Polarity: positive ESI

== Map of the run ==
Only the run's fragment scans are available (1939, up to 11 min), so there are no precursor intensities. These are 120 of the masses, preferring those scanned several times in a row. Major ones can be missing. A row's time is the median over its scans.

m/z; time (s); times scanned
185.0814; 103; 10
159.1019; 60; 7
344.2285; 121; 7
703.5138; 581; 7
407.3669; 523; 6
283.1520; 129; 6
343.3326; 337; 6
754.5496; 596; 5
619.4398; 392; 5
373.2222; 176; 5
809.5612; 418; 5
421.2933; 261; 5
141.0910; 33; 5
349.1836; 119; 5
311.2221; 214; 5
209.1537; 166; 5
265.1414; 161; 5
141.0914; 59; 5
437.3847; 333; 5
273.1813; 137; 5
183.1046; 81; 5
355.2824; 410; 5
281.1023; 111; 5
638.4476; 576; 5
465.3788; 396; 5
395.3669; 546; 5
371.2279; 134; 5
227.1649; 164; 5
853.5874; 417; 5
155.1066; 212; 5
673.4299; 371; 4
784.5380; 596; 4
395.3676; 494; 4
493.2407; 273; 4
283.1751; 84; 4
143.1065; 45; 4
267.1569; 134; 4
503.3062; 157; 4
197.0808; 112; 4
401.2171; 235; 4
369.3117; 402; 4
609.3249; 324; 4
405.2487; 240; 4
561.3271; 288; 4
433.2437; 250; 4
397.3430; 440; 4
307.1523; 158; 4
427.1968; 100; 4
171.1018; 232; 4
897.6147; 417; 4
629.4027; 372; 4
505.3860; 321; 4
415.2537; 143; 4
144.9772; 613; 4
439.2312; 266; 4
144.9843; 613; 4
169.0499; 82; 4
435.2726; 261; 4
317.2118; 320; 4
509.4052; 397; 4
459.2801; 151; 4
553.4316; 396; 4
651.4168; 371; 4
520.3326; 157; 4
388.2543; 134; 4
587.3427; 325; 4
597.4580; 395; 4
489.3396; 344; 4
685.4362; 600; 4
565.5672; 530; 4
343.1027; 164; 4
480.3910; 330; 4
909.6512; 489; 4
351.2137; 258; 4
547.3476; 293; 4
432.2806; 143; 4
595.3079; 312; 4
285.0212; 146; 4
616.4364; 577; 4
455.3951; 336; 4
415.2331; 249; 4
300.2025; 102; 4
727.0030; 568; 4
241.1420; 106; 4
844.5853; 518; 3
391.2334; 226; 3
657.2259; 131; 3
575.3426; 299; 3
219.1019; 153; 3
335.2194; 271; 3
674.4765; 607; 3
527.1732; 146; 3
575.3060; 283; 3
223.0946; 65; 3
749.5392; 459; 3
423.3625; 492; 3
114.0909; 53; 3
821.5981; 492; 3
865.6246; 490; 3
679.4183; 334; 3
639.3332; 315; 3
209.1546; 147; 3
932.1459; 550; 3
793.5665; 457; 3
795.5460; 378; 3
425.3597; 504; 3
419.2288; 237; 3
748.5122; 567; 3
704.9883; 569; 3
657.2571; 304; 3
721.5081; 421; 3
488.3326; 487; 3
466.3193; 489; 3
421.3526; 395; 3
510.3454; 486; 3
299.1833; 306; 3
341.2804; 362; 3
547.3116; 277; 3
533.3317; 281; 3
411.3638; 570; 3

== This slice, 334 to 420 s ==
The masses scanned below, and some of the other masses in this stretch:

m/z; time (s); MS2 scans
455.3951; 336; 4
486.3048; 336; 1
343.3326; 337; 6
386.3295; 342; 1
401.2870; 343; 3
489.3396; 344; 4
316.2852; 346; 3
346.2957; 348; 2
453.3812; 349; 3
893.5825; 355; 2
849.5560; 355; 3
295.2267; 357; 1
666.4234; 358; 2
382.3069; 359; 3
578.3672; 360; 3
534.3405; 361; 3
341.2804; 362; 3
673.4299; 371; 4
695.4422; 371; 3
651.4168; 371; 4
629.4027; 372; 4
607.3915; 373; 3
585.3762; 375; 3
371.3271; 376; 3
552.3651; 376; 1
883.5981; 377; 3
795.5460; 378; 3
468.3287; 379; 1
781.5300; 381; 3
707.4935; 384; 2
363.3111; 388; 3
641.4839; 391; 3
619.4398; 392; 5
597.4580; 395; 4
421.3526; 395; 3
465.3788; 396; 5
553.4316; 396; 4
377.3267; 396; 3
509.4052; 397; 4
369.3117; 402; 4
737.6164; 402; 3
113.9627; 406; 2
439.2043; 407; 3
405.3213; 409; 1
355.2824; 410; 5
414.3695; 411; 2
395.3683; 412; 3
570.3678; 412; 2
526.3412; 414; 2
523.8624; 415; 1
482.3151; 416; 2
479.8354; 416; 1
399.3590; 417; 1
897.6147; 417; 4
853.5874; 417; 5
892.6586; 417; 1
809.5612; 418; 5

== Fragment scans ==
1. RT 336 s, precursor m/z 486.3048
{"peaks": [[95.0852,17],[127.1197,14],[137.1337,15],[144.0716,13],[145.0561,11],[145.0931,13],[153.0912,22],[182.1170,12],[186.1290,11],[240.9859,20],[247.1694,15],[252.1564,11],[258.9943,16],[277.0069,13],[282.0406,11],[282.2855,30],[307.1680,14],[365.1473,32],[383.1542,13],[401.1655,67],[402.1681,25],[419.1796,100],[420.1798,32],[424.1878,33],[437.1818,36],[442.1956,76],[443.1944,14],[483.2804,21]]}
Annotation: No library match. Formula: undetermined. Fragments with one fitting formula: 153.0912 C9H13O2+, 95.0852 C7H11+.

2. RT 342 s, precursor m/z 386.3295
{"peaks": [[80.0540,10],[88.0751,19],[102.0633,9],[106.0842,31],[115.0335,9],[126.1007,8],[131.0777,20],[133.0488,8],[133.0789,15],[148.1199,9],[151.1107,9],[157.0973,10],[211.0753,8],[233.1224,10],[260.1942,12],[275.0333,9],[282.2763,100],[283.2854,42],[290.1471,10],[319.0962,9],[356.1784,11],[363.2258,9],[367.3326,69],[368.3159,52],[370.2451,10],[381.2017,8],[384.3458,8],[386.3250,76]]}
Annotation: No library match. Formula: undetermined. Fragments with one fitting formula: 157.0973 C7H13N2O2+, 88.0751 C4H10NO+.

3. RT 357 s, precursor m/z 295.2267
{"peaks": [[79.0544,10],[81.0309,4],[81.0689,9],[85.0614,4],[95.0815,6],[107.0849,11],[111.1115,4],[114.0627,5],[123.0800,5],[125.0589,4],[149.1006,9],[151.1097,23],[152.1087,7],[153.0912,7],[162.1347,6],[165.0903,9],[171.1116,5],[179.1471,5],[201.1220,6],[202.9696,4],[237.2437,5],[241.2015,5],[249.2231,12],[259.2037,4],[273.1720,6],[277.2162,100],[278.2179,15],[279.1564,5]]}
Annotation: Ion formula C18H31O3+; adduct and structure open.
Annotated peaks: 277.2162 C18H29O2+; 165.0903 C10H13O2+; 153.0912 C9H13O2+; 125.0589 C7H9O2+; 123.0800 C8H11O+; 107.0849 C8H11+; 81.0689 C6H9+; 79.0544 C6H7+

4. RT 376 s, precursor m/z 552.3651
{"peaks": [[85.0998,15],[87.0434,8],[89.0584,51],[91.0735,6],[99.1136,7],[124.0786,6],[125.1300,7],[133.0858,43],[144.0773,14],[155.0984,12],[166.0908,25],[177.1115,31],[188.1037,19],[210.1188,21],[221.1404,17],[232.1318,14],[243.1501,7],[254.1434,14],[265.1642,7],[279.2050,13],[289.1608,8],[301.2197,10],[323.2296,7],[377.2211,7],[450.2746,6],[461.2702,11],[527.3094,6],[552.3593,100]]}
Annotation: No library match. Formula: undetermined. Fragments with one fitting formula: 133.0858 C6H13O3+, 87.0434 C4H7O2+. Possible markers: 133.0858 (polyethylene glycol unit).

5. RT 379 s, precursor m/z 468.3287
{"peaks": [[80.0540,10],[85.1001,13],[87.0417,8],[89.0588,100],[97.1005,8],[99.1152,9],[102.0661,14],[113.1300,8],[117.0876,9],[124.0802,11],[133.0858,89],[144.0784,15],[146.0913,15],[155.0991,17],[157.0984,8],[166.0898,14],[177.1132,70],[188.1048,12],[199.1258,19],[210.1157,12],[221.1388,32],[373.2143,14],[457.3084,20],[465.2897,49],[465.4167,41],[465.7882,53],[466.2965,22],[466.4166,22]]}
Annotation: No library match. Formula: undetermined. Fragments with one fitting formula: 133.0858 C6H13O3+, 102.0661 C3H8N3O+, 97.1005 C7H13+. Possible markers: 133.0858 (polyethylene glycol unit).

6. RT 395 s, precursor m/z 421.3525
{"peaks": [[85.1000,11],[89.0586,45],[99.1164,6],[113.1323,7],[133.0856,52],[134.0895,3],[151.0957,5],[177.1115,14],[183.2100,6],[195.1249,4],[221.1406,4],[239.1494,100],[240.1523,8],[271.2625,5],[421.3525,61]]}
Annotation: Likely formula C23H48O6 ([M+H]+, ion C23H49O6+). Likely class: Organooxygen compounds.
Annotated peaks: 421.3525 C23H49O6+ (precursor); 271.2625 C17H35O2+; 239.1494 C10H23O6+; 183.2100 C13H27+; 151.0957 C6H15O4+; 113.1323 C8H17+; 99.1164 C7H15+
Chance of each structure for C23H48O6 [M+H]+: 2-[2-[2-[2-(2-tridecoxyethoxy)ethoxy]ethoxy]ethoxy]ethanol, CCCCCCCCCCCCCOCCOCCOCCOCCOCCO 0.46; CC(C)CC(C)CC(C)CC(C)COCCOCCOCCOCCOCCO 0.04; CC(C)CC(C)CCCC(C)CCOCCOCCOCCOCCOCCO 0.03; none of these 0.47

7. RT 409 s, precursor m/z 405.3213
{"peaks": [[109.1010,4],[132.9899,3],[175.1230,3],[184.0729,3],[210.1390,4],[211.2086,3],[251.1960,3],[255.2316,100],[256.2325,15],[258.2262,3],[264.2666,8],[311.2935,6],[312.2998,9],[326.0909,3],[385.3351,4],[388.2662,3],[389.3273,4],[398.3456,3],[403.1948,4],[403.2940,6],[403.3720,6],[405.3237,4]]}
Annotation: Likely formula C22H44O6 ([M+H]+, ion C22H45O6+).
Annotated peaks: 405.3237 C22H45O6+ (precursor); 311.2935 C20H39O2+; 255.2316 C16H31O2+
Chance of each structure for C22H44O6 [M+H]+: 2-[2-[2-(2-hydroxyethoxy)ethoxy]ethoxy]ethyl tetradecanoate, CCCCCCCCCCCCCC(=O)OCCOCCOCCOCCO 0.38; CCCCC1OC(CC)(OCCOCCOCCO)OCC1(CC)CCCC 0.04; none of these 0.58

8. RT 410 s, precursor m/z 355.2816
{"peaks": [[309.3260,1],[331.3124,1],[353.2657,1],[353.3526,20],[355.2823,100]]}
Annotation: Ion formula probably C19H40NaO4+. This ion alone may not settle the call.

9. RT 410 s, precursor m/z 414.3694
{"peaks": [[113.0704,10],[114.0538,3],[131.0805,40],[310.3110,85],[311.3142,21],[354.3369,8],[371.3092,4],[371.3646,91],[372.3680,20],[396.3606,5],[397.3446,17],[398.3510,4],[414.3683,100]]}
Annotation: Ion formula C23H48N3O3+; adduct and structure open. A better scan would help confirm this.

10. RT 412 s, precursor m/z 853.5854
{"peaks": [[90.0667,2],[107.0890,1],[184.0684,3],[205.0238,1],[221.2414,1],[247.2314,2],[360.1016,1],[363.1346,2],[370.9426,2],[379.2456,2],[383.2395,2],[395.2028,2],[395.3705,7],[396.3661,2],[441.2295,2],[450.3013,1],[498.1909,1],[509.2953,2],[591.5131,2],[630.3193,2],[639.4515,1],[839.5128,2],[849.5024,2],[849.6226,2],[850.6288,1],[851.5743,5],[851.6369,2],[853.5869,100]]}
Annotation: Ion formula probably C42H86NaO15+. This ion alone may not settle the call.

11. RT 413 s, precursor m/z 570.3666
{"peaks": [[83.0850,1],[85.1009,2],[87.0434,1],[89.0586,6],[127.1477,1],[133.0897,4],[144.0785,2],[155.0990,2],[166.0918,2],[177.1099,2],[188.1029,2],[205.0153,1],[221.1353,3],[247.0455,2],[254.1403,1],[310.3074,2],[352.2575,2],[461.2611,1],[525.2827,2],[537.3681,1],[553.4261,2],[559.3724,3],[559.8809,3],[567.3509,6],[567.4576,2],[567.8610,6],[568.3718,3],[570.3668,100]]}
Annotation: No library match. Formula: undetermined. Fragments with one fitting formula: 127.1477 C9H19+, 87.0434 C4H7O2+, 85.1009 C6H13+, 83.0850 C6H11+.

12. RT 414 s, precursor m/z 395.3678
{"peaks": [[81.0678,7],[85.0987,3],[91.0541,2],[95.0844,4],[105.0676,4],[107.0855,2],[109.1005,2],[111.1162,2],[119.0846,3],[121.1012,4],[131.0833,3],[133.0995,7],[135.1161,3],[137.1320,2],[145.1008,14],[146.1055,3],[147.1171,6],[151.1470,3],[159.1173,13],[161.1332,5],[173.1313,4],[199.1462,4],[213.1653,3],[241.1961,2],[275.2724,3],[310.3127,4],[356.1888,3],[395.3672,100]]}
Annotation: Ion formula C29H47+; adduct and structure open. A better scan would help confirm this.
Annotated peaks: 395.3672 C29H47+ (precursor); 275.2724 C20H35+; 173.1313 C13H17+; 161.1332 C12H17+; 159.1173 C12H15+; 151.1470 C11H19+; 147.1171 C11H15+; 145.1008 C11H13+; 137.1320 C10H17+; 135.1161 C10H15+; 121.1012 C9H13+; 119.0846 C9H11+; 111.1162 C8H15+; 109.1005 C8H13+; 107.0855 C8H11+; 95.0844 C7H11+; 91.0541 C7H7+

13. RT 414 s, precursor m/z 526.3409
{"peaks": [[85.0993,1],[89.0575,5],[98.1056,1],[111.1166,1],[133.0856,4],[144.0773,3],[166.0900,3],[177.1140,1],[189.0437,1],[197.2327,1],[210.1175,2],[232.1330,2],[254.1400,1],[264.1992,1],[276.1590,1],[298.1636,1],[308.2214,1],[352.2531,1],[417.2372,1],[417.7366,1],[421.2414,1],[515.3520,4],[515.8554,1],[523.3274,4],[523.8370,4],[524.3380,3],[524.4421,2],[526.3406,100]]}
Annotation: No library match. Formula: undetermined. Fragments with one fitting formula: 133.0856 C6H13O3+, 111.1166 C8H15+. Possible markers: 133.0856 (polyethylene glycol unit).

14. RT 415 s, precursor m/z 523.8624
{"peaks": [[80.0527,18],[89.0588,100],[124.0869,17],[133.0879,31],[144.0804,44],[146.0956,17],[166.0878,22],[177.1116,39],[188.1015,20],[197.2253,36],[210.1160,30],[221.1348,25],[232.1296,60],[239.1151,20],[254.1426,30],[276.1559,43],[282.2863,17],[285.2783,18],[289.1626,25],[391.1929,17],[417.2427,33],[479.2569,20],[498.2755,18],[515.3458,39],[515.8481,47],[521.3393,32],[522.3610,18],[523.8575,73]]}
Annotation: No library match. Formula: undetermined. Fragments with one fitting formula: 146.0956 C10H12N+, 144.0804 C10H10N+, 124.0869 C6H10N3+, 89.0588 C4H9O2+. Possible markers: 89.0588 (polyethylene glycol unit).

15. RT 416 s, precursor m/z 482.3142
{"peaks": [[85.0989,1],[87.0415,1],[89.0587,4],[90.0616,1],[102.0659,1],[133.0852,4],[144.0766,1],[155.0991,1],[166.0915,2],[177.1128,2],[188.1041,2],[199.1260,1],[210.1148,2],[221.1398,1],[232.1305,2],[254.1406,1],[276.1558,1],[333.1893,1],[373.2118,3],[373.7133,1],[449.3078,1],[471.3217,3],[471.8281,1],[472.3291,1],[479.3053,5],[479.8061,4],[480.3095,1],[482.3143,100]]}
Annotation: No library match. Formula: undetermined. Fragments with one fitting formula: 144.0766 C5H10N3O2+, 102.0659 C3H8N3O+.

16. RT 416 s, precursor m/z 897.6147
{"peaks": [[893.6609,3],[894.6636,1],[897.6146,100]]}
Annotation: Ion formula probably C44H90NaO16+. This ion alone may not settle the call.

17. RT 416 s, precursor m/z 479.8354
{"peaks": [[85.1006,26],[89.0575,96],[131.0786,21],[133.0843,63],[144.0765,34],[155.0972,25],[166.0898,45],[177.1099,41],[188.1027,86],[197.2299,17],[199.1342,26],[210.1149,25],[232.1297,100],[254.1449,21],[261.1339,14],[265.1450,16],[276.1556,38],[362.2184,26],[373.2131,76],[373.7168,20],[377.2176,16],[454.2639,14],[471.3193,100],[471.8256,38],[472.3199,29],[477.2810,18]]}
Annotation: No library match. Formula: undetermined. Fragments with one fitting formula: 144.0765 C5H10N3O2+, 85.1006 C6H13+.

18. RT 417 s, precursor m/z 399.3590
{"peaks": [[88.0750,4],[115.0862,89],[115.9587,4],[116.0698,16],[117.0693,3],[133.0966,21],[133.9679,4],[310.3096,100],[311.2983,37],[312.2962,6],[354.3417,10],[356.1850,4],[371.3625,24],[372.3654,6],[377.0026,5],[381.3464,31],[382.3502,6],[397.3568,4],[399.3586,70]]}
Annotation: Likely formula C23H46N2O3 ([M+H]+, ion C23H47N2O3+).
Annotated peaks: 399.3586 C23H47N2O3+ (precursor); 381.3464 C23H45N2O2+; 371.3625 C22H47N2O2+; 310.3096 C20H40NO+; 133.0966 C5H13N2O2+; 116.0698 C5H10NO2+; 115.0862 C5H11N2O+

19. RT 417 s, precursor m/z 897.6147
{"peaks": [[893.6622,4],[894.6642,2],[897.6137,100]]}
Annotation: Ion formula probably C44H90NaO16+. This ion alone may not settle the call.

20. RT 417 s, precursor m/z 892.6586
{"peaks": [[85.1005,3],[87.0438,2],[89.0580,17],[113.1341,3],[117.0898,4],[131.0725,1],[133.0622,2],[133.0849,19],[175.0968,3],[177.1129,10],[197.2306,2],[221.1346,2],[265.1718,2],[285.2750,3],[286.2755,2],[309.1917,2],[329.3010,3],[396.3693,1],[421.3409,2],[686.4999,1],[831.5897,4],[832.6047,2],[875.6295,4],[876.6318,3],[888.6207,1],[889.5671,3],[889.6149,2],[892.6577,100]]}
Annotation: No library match. Formula: undetermined. Precursor loses NH3 to 875.6295. Fragments with one fitting formula: 87.0438 C4H7O2+, 85.1005 C6H13+.

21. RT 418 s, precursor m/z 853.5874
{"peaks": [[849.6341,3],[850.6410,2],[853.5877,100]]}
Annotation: Ion formula probably C42H86NaO15+. This ion alone may not settle the call.

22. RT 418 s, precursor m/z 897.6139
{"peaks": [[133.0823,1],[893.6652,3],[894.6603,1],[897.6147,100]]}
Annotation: Ion formula probably C44H90NaO16+. This ion alone may not settle the call.

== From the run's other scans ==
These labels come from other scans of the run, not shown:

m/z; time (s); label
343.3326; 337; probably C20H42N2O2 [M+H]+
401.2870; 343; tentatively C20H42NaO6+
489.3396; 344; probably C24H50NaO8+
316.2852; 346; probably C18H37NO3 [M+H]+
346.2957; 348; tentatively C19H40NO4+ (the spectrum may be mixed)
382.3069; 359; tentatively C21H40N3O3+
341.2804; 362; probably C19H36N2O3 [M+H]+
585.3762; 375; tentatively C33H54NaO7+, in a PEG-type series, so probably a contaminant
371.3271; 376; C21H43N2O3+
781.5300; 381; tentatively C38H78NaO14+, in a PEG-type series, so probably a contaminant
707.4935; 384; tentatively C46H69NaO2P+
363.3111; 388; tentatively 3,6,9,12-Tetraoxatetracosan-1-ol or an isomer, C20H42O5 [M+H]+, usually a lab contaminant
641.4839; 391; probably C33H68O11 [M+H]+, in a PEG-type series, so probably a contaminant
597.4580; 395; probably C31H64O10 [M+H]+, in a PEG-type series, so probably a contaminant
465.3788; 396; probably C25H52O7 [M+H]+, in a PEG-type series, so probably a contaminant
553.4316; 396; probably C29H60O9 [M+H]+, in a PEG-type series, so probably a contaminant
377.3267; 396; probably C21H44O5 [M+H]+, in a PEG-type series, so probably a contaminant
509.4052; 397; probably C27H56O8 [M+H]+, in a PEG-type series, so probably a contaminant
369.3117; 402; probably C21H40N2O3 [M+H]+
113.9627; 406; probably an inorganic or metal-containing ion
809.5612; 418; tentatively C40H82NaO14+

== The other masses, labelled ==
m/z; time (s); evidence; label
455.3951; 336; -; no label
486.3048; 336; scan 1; no label
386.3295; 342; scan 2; no label
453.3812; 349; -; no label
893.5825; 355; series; probably an ethoxylated polymer, one of a series with steps of C2H4O
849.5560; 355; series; probably an ethoxylated polymer, one of a series with steps of C2H4O
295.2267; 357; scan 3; C18H31O3+
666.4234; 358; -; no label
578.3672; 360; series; probably an ethoxylated polymer, one of a series with steps of C2H4O
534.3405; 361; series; probably an ethoxylated polymer, one of a series with steps of C2H4O
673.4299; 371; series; probably an ethoxylated polymer, one of a series with steps of C2H4O
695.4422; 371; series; probably an ethoxylated polymer, one of a series with steps of C2H4O
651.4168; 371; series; probably an ethoxylated polymer, one of a series with steps of C2H4O
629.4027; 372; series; probably an ethoxylated polymer, one of a series with steps of C2H4O
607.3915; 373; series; probably an ethoxylated polymer, one of a series with steps of C2H4O
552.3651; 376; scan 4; no label
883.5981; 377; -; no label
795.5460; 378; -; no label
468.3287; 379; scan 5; no label
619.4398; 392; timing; probably [M+Na]+ of the molecule that gives 597.4580 (C31H64O10), in a PEG-type series, so probably a contaminant
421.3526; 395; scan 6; probably C23H48O6 [M+H]+, in a PEG-type series, so probably a contaminant
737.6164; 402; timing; probably [2M+H]+ of the molecule that gives 369.3117 (C21H40N2O3)
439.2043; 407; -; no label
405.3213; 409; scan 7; probably C22H44O6 [M+H]+
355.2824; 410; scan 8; tentatively C19H40NaO4+
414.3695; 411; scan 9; probably C23H48N3O3+
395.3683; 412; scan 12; probably C29H47+
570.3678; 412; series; probably an ethoxylated polymer, one of a series with steps of C2H4O
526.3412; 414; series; probably an ethoxylated polymer, one of a series with steps of C2H4O
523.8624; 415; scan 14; no label
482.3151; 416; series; probably an ethoxylated polymer, one of a series with steps of C2H4O
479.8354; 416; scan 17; no label
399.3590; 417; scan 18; probably C23H46N2O3 [M+H]+
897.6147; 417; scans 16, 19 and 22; tentatively C44H90NaO16+
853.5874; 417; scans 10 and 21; tentatively C42H86NaO15+
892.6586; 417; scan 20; no label

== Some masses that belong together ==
- At 395 s, 2 masses probably come from one molecule, C31H64O10, in a PEG-type series, so probably a contaminant: 597.4580 [M+H]+ and 619.4398 [M+Na]+.
- At 402 s, 2 masses probably come from one molecule, C21H40N2O3: 369.3117 [M+H]+ and 737.6164 [2M+H]+.